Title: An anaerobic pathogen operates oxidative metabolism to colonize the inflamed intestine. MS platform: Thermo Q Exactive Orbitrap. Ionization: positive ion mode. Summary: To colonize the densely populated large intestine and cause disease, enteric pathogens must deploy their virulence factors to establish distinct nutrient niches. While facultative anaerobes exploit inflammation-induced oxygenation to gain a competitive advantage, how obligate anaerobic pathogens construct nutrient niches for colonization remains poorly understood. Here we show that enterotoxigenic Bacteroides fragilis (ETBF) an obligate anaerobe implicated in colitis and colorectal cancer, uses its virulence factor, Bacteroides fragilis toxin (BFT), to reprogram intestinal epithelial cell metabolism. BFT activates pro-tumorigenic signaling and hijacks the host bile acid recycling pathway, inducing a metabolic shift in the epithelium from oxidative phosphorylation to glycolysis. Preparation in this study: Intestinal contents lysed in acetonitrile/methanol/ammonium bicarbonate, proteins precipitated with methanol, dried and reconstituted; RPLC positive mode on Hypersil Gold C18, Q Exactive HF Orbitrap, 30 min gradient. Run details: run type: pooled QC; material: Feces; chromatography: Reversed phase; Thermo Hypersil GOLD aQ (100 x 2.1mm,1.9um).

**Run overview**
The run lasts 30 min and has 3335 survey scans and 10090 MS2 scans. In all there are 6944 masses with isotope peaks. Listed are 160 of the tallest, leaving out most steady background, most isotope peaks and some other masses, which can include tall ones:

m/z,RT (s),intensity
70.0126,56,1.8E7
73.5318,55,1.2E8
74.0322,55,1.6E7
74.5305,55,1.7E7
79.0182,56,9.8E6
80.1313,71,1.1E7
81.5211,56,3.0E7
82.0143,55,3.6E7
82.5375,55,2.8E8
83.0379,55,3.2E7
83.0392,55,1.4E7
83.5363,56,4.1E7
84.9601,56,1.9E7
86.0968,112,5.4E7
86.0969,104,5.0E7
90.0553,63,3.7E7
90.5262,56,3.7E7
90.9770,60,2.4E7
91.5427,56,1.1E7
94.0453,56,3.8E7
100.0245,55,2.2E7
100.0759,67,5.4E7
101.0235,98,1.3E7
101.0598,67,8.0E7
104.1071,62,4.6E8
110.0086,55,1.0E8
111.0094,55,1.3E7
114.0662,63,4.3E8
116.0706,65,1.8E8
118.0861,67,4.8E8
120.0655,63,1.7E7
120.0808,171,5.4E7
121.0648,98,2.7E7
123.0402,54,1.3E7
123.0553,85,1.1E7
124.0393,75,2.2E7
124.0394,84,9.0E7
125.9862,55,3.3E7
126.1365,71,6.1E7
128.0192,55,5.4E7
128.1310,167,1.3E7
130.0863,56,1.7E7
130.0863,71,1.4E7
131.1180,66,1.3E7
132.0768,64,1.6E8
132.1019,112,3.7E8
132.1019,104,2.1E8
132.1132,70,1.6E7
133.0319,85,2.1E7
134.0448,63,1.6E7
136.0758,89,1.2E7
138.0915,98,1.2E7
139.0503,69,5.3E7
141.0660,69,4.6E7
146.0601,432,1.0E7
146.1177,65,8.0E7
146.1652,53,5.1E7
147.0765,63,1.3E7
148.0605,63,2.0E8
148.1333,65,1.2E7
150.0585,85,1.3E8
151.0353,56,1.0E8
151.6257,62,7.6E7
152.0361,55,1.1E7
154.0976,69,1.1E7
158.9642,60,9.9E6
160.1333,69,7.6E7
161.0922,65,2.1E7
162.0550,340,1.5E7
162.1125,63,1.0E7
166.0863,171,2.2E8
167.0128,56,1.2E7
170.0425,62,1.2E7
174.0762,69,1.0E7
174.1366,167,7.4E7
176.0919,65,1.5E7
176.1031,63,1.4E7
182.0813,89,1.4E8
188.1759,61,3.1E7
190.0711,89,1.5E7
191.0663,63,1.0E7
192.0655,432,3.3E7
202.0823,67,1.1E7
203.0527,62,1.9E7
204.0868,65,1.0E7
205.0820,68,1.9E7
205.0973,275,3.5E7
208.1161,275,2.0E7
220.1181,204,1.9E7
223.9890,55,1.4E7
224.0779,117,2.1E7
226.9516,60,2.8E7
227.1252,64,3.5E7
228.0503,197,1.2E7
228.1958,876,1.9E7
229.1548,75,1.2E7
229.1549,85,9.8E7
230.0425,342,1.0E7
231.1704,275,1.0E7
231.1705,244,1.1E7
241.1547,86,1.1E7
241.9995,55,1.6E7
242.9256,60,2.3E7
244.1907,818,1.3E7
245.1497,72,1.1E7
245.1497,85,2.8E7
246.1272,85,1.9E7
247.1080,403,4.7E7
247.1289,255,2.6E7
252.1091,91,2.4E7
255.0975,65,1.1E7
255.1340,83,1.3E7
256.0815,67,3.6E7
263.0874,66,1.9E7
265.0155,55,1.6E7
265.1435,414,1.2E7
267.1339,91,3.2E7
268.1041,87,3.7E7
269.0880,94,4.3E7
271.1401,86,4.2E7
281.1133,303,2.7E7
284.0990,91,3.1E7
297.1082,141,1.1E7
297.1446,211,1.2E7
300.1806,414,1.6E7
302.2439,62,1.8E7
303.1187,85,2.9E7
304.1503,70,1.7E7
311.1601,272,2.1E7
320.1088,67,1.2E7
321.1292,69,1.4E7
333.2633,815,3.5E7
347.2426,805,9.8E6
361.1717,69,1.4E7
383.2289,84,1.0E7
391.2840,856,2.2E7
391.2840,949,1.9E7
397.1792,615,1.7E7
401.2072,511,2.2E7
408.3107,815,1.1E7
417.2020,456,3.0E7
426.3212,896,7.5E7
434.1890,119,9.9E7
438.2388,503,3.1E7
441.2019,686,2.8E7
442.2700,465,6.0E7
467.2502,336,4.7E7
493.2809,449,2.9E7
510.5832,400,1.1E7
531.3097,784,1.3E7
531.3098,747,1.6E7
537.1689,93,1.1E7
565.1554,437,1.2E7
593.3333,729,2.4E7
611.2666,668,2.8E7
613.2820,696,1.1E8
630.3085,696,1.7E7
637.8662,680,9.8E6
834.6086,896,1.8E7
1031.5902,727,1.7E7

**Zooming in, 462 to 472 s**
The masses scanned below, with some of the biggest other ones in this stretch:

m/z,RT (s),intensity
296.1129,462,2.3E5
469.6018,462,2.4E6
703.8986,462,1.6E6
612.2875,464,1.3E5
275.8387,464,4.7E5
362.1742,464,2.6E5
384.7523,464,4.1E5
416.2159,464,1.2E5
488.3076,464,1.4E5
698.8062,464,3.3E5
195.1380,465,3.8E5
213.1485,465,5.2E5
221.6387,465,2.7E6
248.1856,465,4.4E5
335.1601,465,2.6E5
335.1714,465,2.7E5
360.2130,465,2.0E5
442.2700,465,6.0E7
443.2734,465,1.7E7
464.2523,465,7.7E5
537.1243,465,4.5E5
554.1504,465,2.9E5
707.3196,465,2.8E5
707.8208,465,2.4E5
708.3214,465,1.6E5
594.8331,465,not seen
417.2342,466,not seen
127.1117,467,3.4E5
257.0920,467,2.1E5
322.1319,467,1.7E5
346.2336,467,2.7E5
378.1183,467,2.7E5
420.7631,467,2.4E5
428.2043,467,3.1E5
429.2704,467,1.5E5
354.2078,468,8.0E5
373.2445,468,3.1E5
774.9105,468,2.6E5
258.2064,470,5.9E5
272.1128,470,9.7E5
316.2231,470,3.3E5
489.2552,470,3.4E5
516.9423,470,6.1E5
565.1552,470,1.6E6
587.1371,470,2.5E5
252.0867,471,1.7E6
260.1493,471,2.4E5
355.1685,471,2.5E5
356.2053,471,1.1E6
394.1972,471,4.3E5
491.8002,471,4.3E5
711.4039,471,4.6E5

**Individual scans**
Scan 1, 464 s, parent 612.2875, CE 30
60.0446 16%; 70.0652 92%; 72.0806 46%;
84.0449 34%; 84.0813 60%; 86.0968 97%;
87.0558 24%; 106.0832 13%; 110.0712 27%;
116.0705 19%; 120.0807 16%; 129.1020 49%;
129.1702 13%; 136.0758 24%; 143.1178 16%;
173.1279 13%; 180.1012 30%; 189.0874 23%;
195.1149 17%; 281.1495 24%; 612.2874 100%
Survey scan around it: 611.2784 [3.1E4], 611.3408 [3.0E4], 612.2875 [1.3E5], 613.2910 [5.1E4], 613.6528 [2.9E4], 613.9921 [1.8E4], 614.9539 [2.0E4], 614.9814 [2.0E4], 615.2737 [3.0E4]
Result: Fragments with one fitting formula: 143.1178 C7H15N2O+, 136.0758 C8H10NO+, 129.1020 C6H13N2O+, 120.0807 C8H10N+, 116.0705 C5H10NO2+, 110.0712 C5H8N3+, 87.0558 C3H7N2O+, 86.0968 C5H12N+, 84.0813 C5H10N+, 84.0449 C4H6NO+, 72.0806 C4H10N+, 70.0652 C4H8N+, 60.0446 C2H6NO+. Possible markers: 136.0758 (tyrosine immonium), 120.0807 (phenylalanine immonium), 110.0712 (histidine immonium). No confident formula. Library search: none.

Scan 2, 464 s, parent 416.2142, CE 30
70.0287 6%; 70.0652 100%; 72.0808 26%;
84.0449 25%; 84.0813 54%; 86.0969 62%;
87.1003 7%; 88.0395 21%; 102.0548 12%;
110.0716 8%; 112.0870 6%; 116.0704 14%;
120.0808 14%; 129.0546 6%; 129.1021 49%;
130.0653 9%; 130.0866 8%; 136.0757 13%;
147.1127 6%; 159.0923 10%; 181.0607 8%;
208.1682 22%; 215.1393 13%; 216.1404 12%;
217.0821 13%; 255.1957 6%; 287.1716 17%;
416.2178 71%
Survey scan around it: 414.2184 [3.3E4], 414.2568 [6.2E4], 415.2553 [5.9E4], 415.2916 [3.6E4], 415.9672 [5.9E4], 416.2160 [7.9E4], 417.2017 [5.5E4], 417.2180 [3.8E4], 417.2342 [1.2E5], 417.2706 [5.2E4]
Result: Neutral losses: C5H7NO3 to 287.1716. Fragments with one fitting formula: 159.0923 C10H11N2+, 147.1127 C6H15N2O2+, 136.0757 C8H10NO+, 130.0866 C6H12NO2+, 130.0653 C9H8N+, 129.1021 C6H13N2O+, 129.0546 C6H9O3+, 120.0808 C8H10N+, 116.0704 C5H10NO2+, 112.0870 C5H10N3+, 110.0716 C5H8N3+, 102.0548 C4H8NO2+, 88.0395 C3H6NO2+, 86.0969 C5H12N+, 84.0813 C5H10N+, 84.0449 C4H6NO+, 72.0808 C4H10N+, 70.0652 C4H8N+, 70.0287 C3H4NO+. Possible markers: 86.0969 (leucine or isoleucine immonium), 84.0813 (lysine or pipecolate immonium), 84.0449 (glutamate or glutamine fragment). No confident formula. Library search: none.

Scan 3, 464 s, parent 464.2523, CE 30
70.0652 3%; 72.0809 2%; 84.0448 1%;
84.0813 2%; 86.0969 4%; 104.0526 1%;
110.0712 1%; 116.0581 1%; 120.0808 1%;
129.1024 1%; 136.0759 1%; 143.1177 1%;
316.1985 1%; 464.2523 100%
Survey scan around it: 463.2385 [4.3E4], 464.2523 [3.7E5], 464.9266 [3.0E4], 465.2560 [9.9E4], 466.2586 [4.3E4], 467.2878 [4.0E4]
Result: Likely formula C25H35N3O4 ([M+Na]+, ion C25H35N3NaO4+). Likely class: Phenols. This ion alone may not settle the call.
Peaks: m/z 70.0652 C4H8N+; m/z 72.0809 C4H10N+; m/z 84.0448 C4H6NO+; m/z 84.0813 C5H10N+; m/z 86.0969 C5H12N+; m/z 110.0712 C5H8N3+; m/z 120.0808 C8H10N+; m/z 129.1024 C6H13N2O+; m/z 136.0759 C8H10NO+; m/z 143.1177 C7H15N2O+; m/z 464.2523 C25H35N3NaO4+ (precursor)

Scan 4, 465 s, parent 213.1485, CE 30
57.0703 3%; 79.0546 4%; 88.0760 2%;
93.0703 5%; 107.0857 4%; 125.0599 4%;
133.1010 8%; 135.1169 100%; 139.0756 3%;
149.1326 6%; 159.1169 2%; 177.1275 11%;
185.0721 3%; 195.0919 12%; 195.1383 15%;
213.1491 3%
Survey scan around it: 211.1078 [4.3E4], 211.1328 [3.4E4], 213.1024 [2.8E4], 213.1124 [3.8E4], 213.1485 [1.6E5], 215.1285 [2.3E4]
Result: Ion formula C12H21O3+; adduct and structure open.
Peaks: m/z 79.0546 C6H7+; m/z 93.0703 C7H9+; m/z 107.0857 C8H11+; m/z 133.1010 C10H13+; m/z 135.1169 C10H15+; m/z 149.1326 C11H17+; m/z 177.1275 C12H17O+; m/z 195.1383 C12H19O2+; m/z 213.1491 C12H21O3+ (precursor)

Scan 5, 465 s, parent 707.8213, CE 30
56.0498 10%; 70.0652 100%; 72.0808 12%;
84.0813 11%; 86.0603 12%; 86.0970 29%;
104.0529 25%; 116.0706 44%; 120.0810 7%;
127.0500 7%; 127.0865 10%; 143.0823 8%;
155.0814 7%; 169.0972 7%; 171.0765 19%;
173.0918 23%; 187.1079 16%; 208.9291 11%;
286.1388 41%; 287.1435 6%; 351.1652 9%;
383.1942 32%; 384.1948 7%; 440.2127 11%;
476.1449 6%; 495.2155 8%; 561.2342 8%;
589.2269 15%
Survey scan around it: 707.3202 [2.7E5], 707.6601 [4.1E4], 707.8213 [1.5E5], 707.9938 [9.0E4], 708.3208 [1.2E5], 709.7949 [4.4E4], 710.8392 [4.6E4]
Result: Fragments with one fitting formula: 173.0918 C7H13N2O3+, 171.0765 C7H11N2O3+, 169.0972 C8H13N2O2+, 155.0814 C7H11N2O2+, 127.0865 C6H11N2O+, 127.0500 C5H7N2O2+, 120.0810 C8H10N+, 116.0706 C5H10NO2+, 86.0970 C5H12N+, 86.0603 C4H8NO+, 84.0813 C5H10N+, 72.0808 C4H10N+, 70.0652 C4H8N+, 56.0498 C3H6N+. Possible markers: 86.0970 (leucine or isoleucine immonium), 70.0652 (proline immonium). No confident formula. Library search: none. The spectrum may be mixed.

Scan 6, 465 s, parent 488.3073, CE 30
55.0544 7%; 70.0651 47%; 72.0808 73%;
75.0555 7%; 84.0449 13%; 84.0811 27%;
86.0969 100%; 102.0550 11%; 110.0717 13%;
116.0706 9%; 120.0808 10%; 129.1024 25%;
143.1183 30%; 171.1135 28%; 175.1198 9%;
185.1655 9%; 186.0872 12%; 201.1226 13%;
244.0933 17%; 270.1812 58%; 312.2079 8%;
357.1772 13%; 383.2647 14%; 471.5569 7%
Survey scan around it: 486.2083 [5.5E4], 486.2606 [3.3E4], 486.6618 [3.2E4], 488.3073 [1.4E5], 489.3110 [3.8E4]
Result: Likely formula C22H41N5O7 ([M+H]+, ion C22H42N5O7+). Likely class: Carboxylic acids and derivatives.
Peaks: m/z 55.0544 C4H7+; m/z 70.0651 C4H8N+; m/z 72.0808 C4H10N+; m/z 75.0555 C2H7N2O+; m/z 84.0449 C4H6NO+; m/z 84.0811 C5H10N+; m/z 86.0969 C5H12N+; m/z 102.0550 C4H8NO2+; m/z 110.0717 C5H8N3+; m/z 116.0706 C5H10NO2+; m/z 120.0808 C8H10N+; m/z 129.1024 C6H13N2O+; m/z 143.1183 C7H15N2O+; m/z 171.1135 C8H15N2O2+; m/z 175.1198 C6H15N4O2+; m/z 185.1655 C10H21N2O+; m/z 186.0872 C7H12N3O3+; m/z 201.1226 C9H17N2O3+; m/z 244.0933 C9H14N3O5+; m/z 270.1812 C13H24N3O3+; m/z 312.2079 C19H26N3O+; m/z 357.1772 C15H25N4O6+; m/z 383.2647 C19H35N4O4+

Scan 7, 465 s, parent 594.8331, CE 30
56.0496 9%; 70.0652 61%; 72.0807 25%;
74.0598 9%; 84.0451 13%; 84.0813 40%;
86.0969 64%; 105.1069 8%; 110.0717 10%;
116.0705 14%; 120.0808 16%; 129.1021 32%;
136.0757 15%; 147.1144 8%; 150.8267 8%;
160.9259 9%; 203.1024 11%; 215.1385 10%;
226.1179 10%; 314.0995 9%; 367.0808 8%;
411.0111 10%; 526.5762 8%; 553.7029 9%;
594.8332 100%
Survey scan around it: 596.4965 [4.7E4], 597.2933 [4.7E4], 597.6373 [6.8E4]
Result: Fragments with one fitting formula: 136.0757 C8H10NO+, 129.1021 C6H13N2O+, 120.0808 C8H10N+, 116.0705 C5H10NO2+, 110.0717 C5H8N3+, 86.0969 C5H12N+, 84.0813 C5H10N+, 74.0598 C3H8NO+, 72.0807 C4H10N+, 70.0652 C4H8N+, 56.0496 C3H6N+. Possible markers: 136.0757 (tyrosine immonium), 120.0808 (phenylalanine immonium), 110.0717 (histidine immonium). No confident formula. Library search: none.

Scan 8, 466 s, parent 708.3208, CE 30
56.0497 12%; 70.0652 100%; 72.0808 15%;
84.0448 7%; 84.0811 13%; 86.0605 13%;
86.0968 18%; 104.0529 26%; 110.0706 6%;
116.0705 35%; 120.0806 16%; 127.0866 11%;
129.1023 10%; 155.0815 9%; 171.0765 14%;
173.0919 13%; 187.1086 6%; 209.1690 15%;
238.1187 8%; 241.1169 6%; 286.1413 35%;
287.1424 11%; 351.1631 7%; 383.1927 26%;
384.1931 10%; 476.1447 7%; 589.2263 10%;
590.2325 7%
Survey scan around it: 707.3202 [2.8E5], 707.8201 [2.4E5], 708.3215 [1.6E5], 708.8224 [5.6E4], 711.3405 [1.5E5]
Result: Best ion formula, uncertain: C31H46N7O12+. The call may need more than this one scan. The spectrum may be mixed.
Peaks: m/z 56.0497 C3H6N+; m/z 70.0652 C4H8N+; m/z 72.0808 C4H10N+; m/z 84.0448 C4H6NO+; m/z 84.0811 C5H10N+; m/z 86.0605 C4H8NO+; m/z 86.0968 C5H12N+; m/z 110.0706 C5H8N3+; m/z 116.0705 C5H10NO2+; m/z 120.0806 C8H10N+; m/z 127.0866 C6H11N2O+; m/z 129.1023 C6H13N2O+; m/z 155.0815 C7H11N2O2+; m/z 171.0765 C7H11N2O3+; m/z 173.0919 C7H13N2O3+; m/z 187.1086 C8H15N2O3+; m/z 238.1187 C11H16N3O3+; m/z 286.1413 C13H16N7O+; m/z 351.1631 C11H23N6O7+

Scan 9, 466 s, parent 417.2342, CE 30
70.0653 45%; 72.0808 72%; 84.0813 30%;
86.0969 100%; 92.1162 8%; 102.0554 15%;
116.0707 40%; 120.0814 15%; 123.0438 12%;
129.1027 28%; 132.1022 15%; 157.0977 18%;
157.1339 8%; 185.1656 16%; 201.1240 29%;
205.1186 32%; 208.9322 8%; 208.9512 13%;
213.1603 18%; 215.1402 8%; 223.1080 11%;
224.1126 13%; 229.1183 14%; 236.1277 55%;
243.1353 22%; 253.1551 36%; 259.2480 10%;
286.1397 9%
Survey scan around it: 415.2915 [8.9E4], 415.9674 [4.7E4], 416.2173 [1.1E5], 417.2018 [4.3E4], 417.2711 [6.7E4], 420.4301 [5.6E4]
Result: Best ion formula, uncertain: C18H33N4O7+.
Peaks: m/z 70.0653 C4H8N+; m/z 72.0808 C4H10N+; m/z 84.0813 C5H10N+; m/z 86.0969 C5H12N+; m/z 102.0554 C4H8NO2+; m/z 116.0707 C5H10NO2+; m/z 120.0814 C8H10N+; m/z 123.0438 C7H7O2+; m/z 129.1027 C6H13N2O+; m/z 132.1022 C6H14NO2+; m/z 157.0977 C7H13N2O2+; m/z 157.1339 C8H17N2O+; m/z 185.1656 C10H21N2O+; m/z 201.1240 C9H17N2O3+; m/z 205.1186 C8H17N2O4+; m/z 213.1603 C11H21N2O2+; m/z 223.1080 C11H15N2O3+; m/z 224.1126 C8H18NO6+; m/z 229.1183 C10H17N2O4+; m/z 236.1277 C13H18NO3+; m/z 253.1551 C13H21N2O3+; m/z 286.1397 C12H20N3O5+

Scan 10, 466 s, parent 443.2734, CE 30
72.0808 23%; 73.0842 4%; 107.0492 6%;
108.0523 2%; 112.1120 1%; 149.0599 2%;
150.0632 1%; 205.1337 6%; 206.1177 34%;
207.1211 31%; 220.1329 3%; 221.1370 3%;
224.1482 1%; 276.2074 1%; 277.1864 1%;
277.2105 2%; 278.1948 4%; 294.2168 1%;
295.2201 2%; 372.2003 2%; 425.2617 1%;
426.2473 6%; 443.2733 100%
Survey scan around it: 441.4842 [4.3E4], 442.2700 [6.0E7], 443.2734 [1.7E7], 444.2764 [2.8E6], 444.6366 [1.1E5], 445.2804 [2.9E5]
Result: Likely formula C25H35N3O4 ([M+H]+, ion C25H36N3O4+). Likely class: Phenols. What was isolated is the M+1 isotope of that ion.

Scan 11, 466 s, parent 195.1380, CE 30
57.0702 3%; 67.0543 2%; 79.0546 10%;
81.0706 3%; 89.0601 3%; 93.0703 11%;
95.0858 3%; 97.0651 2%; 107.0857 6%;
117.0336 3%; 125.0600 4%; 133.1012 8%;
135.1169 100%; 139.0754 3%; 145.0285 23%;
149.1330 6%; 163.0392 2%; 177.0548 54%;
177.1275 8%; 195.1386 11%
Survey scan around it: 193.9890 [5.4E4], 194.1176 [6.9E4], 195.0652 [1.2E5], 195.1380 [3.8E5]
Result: Elutes with scan 4, whose fragments include this mass, so it may be a piece formed before the scan. Going by this scan only: Ion formula C12H19O2+; adduct and structure open.
Peaks: m/z 79.0546 C6H7+; m/z 93.0703 C7H9+; m/z 107.0857 C8H11+; m/z 125.0600 C7H9O2+; m/z 133.1012 C10H13+; m/z 135.1169 C10H15+; m/z 149.1330 C11H17+; m/z 177.1275 C12H17O+; m/z 195.1386 C12H19O2+ (precursor)

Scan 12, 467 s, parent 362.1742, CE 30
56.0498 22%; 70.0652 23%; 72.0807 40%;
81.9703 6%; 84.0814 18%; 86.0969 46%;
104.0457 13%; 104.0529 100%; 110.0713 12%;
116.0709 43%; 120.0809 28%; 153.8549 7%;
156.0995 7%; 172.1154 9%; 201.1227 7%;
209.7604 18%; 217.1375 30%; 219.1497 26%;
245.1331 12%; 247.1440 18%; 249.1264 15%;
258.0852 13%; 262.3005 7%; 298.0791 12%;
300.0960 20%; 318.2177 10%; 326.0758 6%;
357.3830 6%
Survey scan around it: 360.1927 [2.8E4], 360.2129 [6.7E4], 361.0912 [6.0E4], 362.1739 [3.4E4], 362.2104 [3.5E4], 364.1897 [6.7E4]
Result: Best ion formula, uncertain: C15H28N3O5S+. The call may need more than this one scan. The spectrum may be mixed.
Peaks: m/z 56.0498 C3H6N+; m/z 70.0652 C4H8N+; m/z 72.0807 C4H10N+; m/z 84.0814 C5H10N+; m/z 86.0969 C5H12N+; m/z 104.0529 C4H10NS+; m/z 110.0713 C5H8N3+; m/z 116.0709 C5H10NO2+; m/z 120.0809 C8H10N+; m/z 172.1154 C9H18NS+; m/z 201.1227 C9H17N2O3+; m/z 217.1375 C10H21N2OS+; m/z 219.1497 C13H19N2O+; m/z 247.1440 C14H19N2O2+; m/z 249.1264 C10H21N2O3S+
Candidates for C15H27N3O5S [M+H]+, with the chance of each: 0.10 CSCCC(NC(=O)C(C)NC(C)=O)C(=O)NC(C(=O)O)C(C)C (in silico); 0.90 none of these

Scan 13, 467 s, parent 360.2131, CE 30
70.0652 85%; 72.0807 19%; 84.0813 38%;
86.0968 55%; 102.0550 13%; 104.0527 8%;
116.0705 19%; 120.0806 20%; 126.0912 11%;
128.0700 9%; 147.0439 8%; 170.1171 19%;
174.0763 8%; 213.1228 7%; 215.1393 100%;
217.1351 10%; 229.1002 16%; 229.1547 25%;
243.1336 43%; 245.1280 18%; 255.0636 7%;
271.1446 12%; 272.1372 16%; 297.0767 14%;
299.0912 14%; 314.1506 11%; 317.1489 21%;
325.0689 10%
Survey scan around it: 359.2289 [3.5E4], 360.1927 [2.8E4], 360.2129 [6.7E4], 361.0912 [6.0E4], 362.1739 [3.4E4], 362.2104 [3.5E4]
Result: Likely formula C16H29N3O6 ([M+H]+, ion C16H30N3O6+).
Peaks: m/z 70.0652 C4H8N+; m/z 72.0807 C4H10N+; m/z 84.0813 C5H10N+; m/z 86.0968 C5H12N+; m/z 102.0550 C4H8NO2+; m/z 116.0705 C5H10NO2+; m/z 120.0806 C8H10N+; m/z 126.0912 C7H12NO+; m/z 128.0700 C6H10NO2+; m/z 147.0439 C9H7O2+; m/z 170.1171 C9H16NO2+; m/z 174.0763 C7H12NO4+; m/z 213.1228 C10H17N2O3+; m/z 215.1393 C10H19N2O3+; m/z 229.1547 C11H21N2O3+; m/z 243.1336 C11H19N2O4+; m/z 245.1280 C14H17N2O2+; m/z 271.1446 C16H19N2O2+; m/z 272.1372 C12H20N2O5+•

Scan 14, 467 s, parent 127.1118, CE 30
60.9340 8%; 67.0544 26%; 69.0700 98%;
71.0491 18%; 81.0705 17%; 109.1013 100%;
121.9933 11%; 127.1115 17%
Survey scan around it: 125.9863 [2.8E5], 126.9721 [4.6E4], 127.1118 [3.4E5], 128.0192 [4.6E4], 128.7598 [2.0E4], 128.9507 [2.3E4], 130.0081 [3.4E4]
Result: Likely formula C8H14O ([M+H]+, ion C8H15O+).
Peaks: m/z 67.0544 C5H7+; m/z 69.0700 C5H9+; m/z 71.0491 C4H7O+; m/z 81.0705 C6H9+; m/z 109.1013 C8H13+; m/z 127.1115 C8H15O+ (precursor)

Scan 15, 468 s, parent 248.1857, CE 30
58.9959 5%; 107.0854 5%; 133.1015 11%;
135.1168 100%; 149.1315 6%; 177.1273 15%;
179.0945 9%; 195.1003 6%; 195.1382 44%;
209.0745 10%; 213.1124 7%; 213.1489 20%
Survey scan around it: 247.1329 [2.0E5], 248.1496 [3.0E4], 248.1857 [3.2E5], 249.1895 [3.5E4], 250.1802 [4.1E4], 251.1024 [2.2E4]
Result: Likely formula C12H22O4 ([M+NH4]+, ion C12H26NO4+).
Peaks: m/z 107.0854 C8H11+; m/z 133.1015 C10H13+; m/z 135.1168 C10H15+; m/z 177.1273 C12H17O+; m/z 195.1382 C12H19O2+; m/z 213.1489 C12H21O3+

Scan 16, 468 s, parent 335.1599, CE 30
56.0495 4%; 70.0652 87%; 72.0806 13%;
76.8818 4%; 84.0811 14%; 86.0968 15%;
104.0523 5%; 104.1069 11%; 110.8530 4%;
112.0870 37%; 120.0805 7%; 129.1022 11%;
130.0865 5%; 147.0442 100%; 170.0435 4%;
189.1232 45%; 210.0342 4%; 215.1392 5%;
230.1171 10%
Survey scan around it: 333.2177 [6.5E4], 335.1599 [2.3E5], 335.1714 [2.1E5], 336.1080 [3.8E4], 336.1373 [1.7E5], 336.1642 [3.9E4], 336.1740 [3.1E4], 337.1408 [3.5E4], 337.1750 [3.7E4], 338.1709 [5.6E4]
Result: Likely formula C17H22N2O5 ([M+H]+, ion C17H23N2O5+).
Peaks: m/z 56.0495 C3H6N+; m/z 70.0652 C4H8N+; m/z 72.0806 C4H10N+; m/z 84.0811 C5H10N+; m/z 86.0968 C5H12N+; m/z 104.1069 C5H14NO+; m/z 120.0805 C8H10N+; m/z 129.1022 C6H13N2O+; m/z 130.0865 C6H12NO2+; m/z 147.0442 C9H7O2+; m/z 189.1232 C8H17N2O3+; m/z 215.1392 C10H19N2O3+; m/z 230.1171 C14H16NO2+
Candidates for C17H22N2O5 [M+H]+, with the chance of each: 0.20 CC(=O)NC(CCCCNC(=O)C=Cc1ccc(O)cc1)C(=O)O (in silico); 0.80 none of these

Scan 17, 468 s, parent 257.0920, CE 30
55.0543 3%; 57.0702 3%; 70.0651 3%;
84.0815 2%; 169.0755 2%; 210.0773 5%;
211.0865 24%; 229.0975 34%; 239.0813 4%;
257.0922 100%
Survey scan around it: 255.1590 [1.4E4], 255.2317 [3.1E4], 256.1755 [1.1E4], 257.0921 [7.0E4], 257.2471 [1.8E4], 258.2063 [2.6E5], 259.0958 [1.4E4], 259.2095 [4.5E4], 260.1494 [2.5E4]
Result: Likely formula C14H12N2O3 ([M+H]+, ion C14H13N2O3+).
Peaks: m/z 55.0543 C4H7+; m/z 70.0651 C4H8N+; m/z 169.0755 C11H9N2+; m/z 211.0865 C13H11N2O+; m/z 229.0975 C13H13N2O2+; m/z 239.0813 C14H11N2O2+; m/z 257.0922 C14H13N2O3+ (precursor)

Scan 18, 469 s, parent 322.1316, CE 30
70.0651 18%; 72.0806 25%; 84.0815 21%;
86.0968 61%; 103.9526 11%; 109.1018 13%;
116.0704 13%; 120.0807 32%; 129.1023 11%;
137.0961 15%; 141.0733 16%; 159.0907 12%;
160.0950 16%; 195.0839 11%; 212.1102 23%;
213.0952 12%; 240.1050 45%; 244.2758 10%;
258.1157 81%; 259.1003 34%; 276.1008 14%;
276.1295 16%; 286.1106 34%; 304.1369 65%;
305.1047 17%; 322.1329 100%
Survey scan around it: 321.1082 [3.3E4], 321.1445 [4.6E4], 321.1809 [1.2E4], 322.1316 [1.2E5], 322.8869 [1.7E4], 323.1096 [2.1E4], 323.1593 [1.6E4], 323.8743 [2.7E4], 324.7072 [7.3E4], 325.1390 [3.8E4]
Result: Likely formula C13H23NO6S ([M+H]+, ion C13H24NO6S+).
Peaks: m/z 70.0651 C4H8N+; m/z 72.0806 C4H10N+; m/z 84.0815 C5H10N+; m/z 86.0968 C5H12N+; m/z 109.1018 C8H13+; m/z 116.0704 C5H10NO2+; m/z 120.0807 C8H10N+; m/z 137.0961 C9H13O+; m/z 141.0733 C8H13S+; m/z 195.0839 C11H15OS+; m/z 212.1102 C11H18NOS+; m/z 213.0952 C11H17O2S+; m/z 240.1050 C12H18NO2S+; m/z 258.1157 C12H20NO3S+; m/z 259.1003 C12H19O4S+; m/z 286.1106 C13H20NO4S+; m/z 305.1047 C13H21O6S+; m/z 322.1329 C13H24NO6S+ (precursor)

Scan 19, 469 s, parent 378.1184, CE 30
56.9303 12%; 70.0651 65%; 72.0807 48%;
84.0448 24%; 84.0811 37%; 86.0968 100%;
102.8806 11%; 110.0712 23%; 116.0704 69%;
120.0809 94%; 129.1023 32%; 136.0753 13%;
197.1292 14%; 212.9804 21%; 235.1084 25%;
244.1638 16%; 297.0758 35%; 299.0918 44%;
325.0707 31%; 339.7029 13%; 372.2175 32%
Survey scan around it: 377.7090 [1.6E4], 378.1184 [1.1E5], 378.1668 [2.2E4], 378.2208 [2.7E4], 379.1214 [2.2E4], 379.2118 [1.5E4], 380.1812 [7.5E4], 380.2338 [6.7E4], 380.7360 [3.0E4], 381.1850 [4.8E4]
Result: Best ion formula, uncertain: C18H20NO8+.
Peaks: m/z 70.0651 C4H8N+; m/z 72.0807 C4H10N+; m/z 84.0448 C4H6NO+; m/z 84.0811 C5H10N+; m/z 86.0968 C5H12N+; m/z 116.0704 C5H10NO2+; m/z 120.0809 C8H10N+; m/z 136.0753 C8H10NO+; m/z 297.0758 C17H13O5+; m/z 299.0918 C17H15O5+; m/z 325.0707 C18H13O6+

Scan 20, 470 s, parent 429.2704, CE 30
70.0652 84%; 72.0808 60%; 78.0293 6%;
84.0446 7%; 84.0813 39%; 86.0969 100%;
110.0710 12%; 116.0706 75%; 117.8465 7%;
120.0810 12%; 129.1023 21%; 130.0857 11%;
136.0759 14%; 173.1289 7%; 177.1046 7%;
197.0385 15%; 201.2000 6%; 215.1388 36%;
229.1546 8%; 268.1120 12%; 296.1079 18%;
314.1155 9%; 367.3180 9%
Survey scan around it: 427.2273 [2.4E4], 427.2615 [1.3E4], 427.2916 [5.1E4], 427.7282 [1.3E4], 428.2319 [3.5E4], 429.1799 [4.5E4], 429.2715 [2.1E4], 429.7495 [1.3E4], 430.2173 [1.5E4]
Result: Likely formula C20H36N4O6 ([M+H]+, ion C20H37N4O6+).
Peaks: m/z 70.0652 C4H8N+; m/z 72.0808 C4H10N+; m/z 84.0446 C4H6NO+; m/z 84.0813 C5H10N+; m/z 86.0969 C5H12N+; m/z 110.0710 C5H8N3+; m/z 116.0706 C5H10NO2+; m/z 120.0810 C8H10N+; m/z 129.1023 C6H13N2O+; m/z 130.0857 C6H12NO2+; m/z 136.0759 C8H10NO+; m/z 173.1289 C8H17N2O2+; m/z 215.1388 C10H19N2O3+; m/z 229.1546 C11H21N2O3+

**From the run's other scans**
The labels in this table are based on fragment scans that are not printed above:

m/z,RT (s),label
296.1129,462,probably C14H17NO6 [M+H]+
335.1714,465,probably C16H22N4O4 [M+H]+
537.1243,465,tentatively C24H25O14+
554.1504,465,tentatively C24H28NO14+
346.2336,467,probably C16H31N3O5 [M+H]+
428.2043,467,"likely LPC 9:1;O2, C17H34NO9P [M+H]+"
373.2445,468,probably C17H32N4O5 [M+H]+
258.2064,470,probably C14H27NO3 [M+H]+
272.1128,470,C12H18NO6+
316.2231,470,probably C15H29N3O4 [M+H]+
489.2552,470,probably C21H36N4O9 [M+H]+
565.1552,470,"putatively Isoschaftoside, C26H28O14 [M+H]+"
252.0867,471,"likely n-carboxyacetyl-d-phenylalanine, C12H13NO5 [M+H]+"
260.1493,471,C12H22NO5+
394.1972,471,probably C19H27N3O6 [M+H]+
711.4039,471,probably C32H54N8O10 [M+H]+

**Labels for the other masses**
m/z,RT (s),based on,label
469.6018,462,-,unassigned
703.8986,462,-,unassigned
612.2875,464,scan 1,unassigned
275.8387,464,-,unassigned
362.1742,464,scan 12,tentatively C15H28N3O5S+ (the spectrum may be mixed)
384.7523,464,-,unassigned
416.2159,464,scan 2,unassigned
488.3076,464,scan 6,probably C22H41N5O7 [M+H]+
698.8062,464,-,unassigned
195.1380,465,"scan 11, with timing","C12H19O2+, probably an in-source fragment of the molecule that gives 248.1856 (C12H22O4)"
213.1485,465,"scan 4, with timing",probably [M+H-H2O]+ of the molecule that gives 248.1856 (C12H22O4)
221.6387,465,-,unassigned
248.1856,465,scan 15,probably C12H22O4 [M+NH4]+
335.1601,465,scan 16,probably C17H22N2O5 [M+H]+
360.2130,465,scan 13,probably C16H29N3O6 [M+H]+
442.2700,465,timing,probably [M+H]+ of the molecule that gives 464.2523 (C25H35N3O4)
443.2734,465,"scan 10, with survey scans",probably an isotope peak of 442.2700
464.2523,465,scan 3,probably C25H35N3O4 [M+Na]+
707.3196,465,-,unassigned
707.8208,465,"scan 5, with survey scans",probably an isotope peak of 707.3196
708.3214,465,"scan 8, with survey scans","probably an isotope peak of 707.3196, and not the ion that its scan alone suggests"
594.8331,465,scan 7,unassigned
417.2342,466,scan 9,"tentatively C18H33N4O7+ (not in the survey scan, so doubtful)"
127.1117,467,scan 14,probably C8H14O [M+H]+
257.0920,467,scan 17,probably C14H12N2O3 [M+H]+
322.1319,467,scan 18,probably C13H23NO6S [M+H]+
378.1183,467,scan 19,tentatively C18H20NO8+
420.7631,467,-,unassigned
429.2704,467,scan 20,probably C20H36N4O6 [M+H]+
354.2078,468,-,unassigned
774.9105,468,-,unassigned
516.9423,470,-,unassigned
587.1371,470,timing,probably [M+Na]+ of the molecule that gives 565.1552 (putatively Isoschaftoside)
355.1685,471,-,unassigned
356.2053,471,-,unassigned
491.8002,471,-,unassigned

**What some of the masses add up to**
- At 465 s, 2 masses probably come from one molecule, C25H35N3O4: 464.2523 [M+Na]+ and 442.2700 [M+H]+.
- At 465 s, 3 masses probably come from one molecule, C12H22O4: 248.1856 [M+NH4]+, 213.1485 [M+H-H2O]+ and 195.1380 fragment.
- At 470 s, 2 masses probably come from one molecule, putatively Isoschaftoside (C26H28O14): 565.1552 [M+H]+ and 587.1371 [M+Na]+.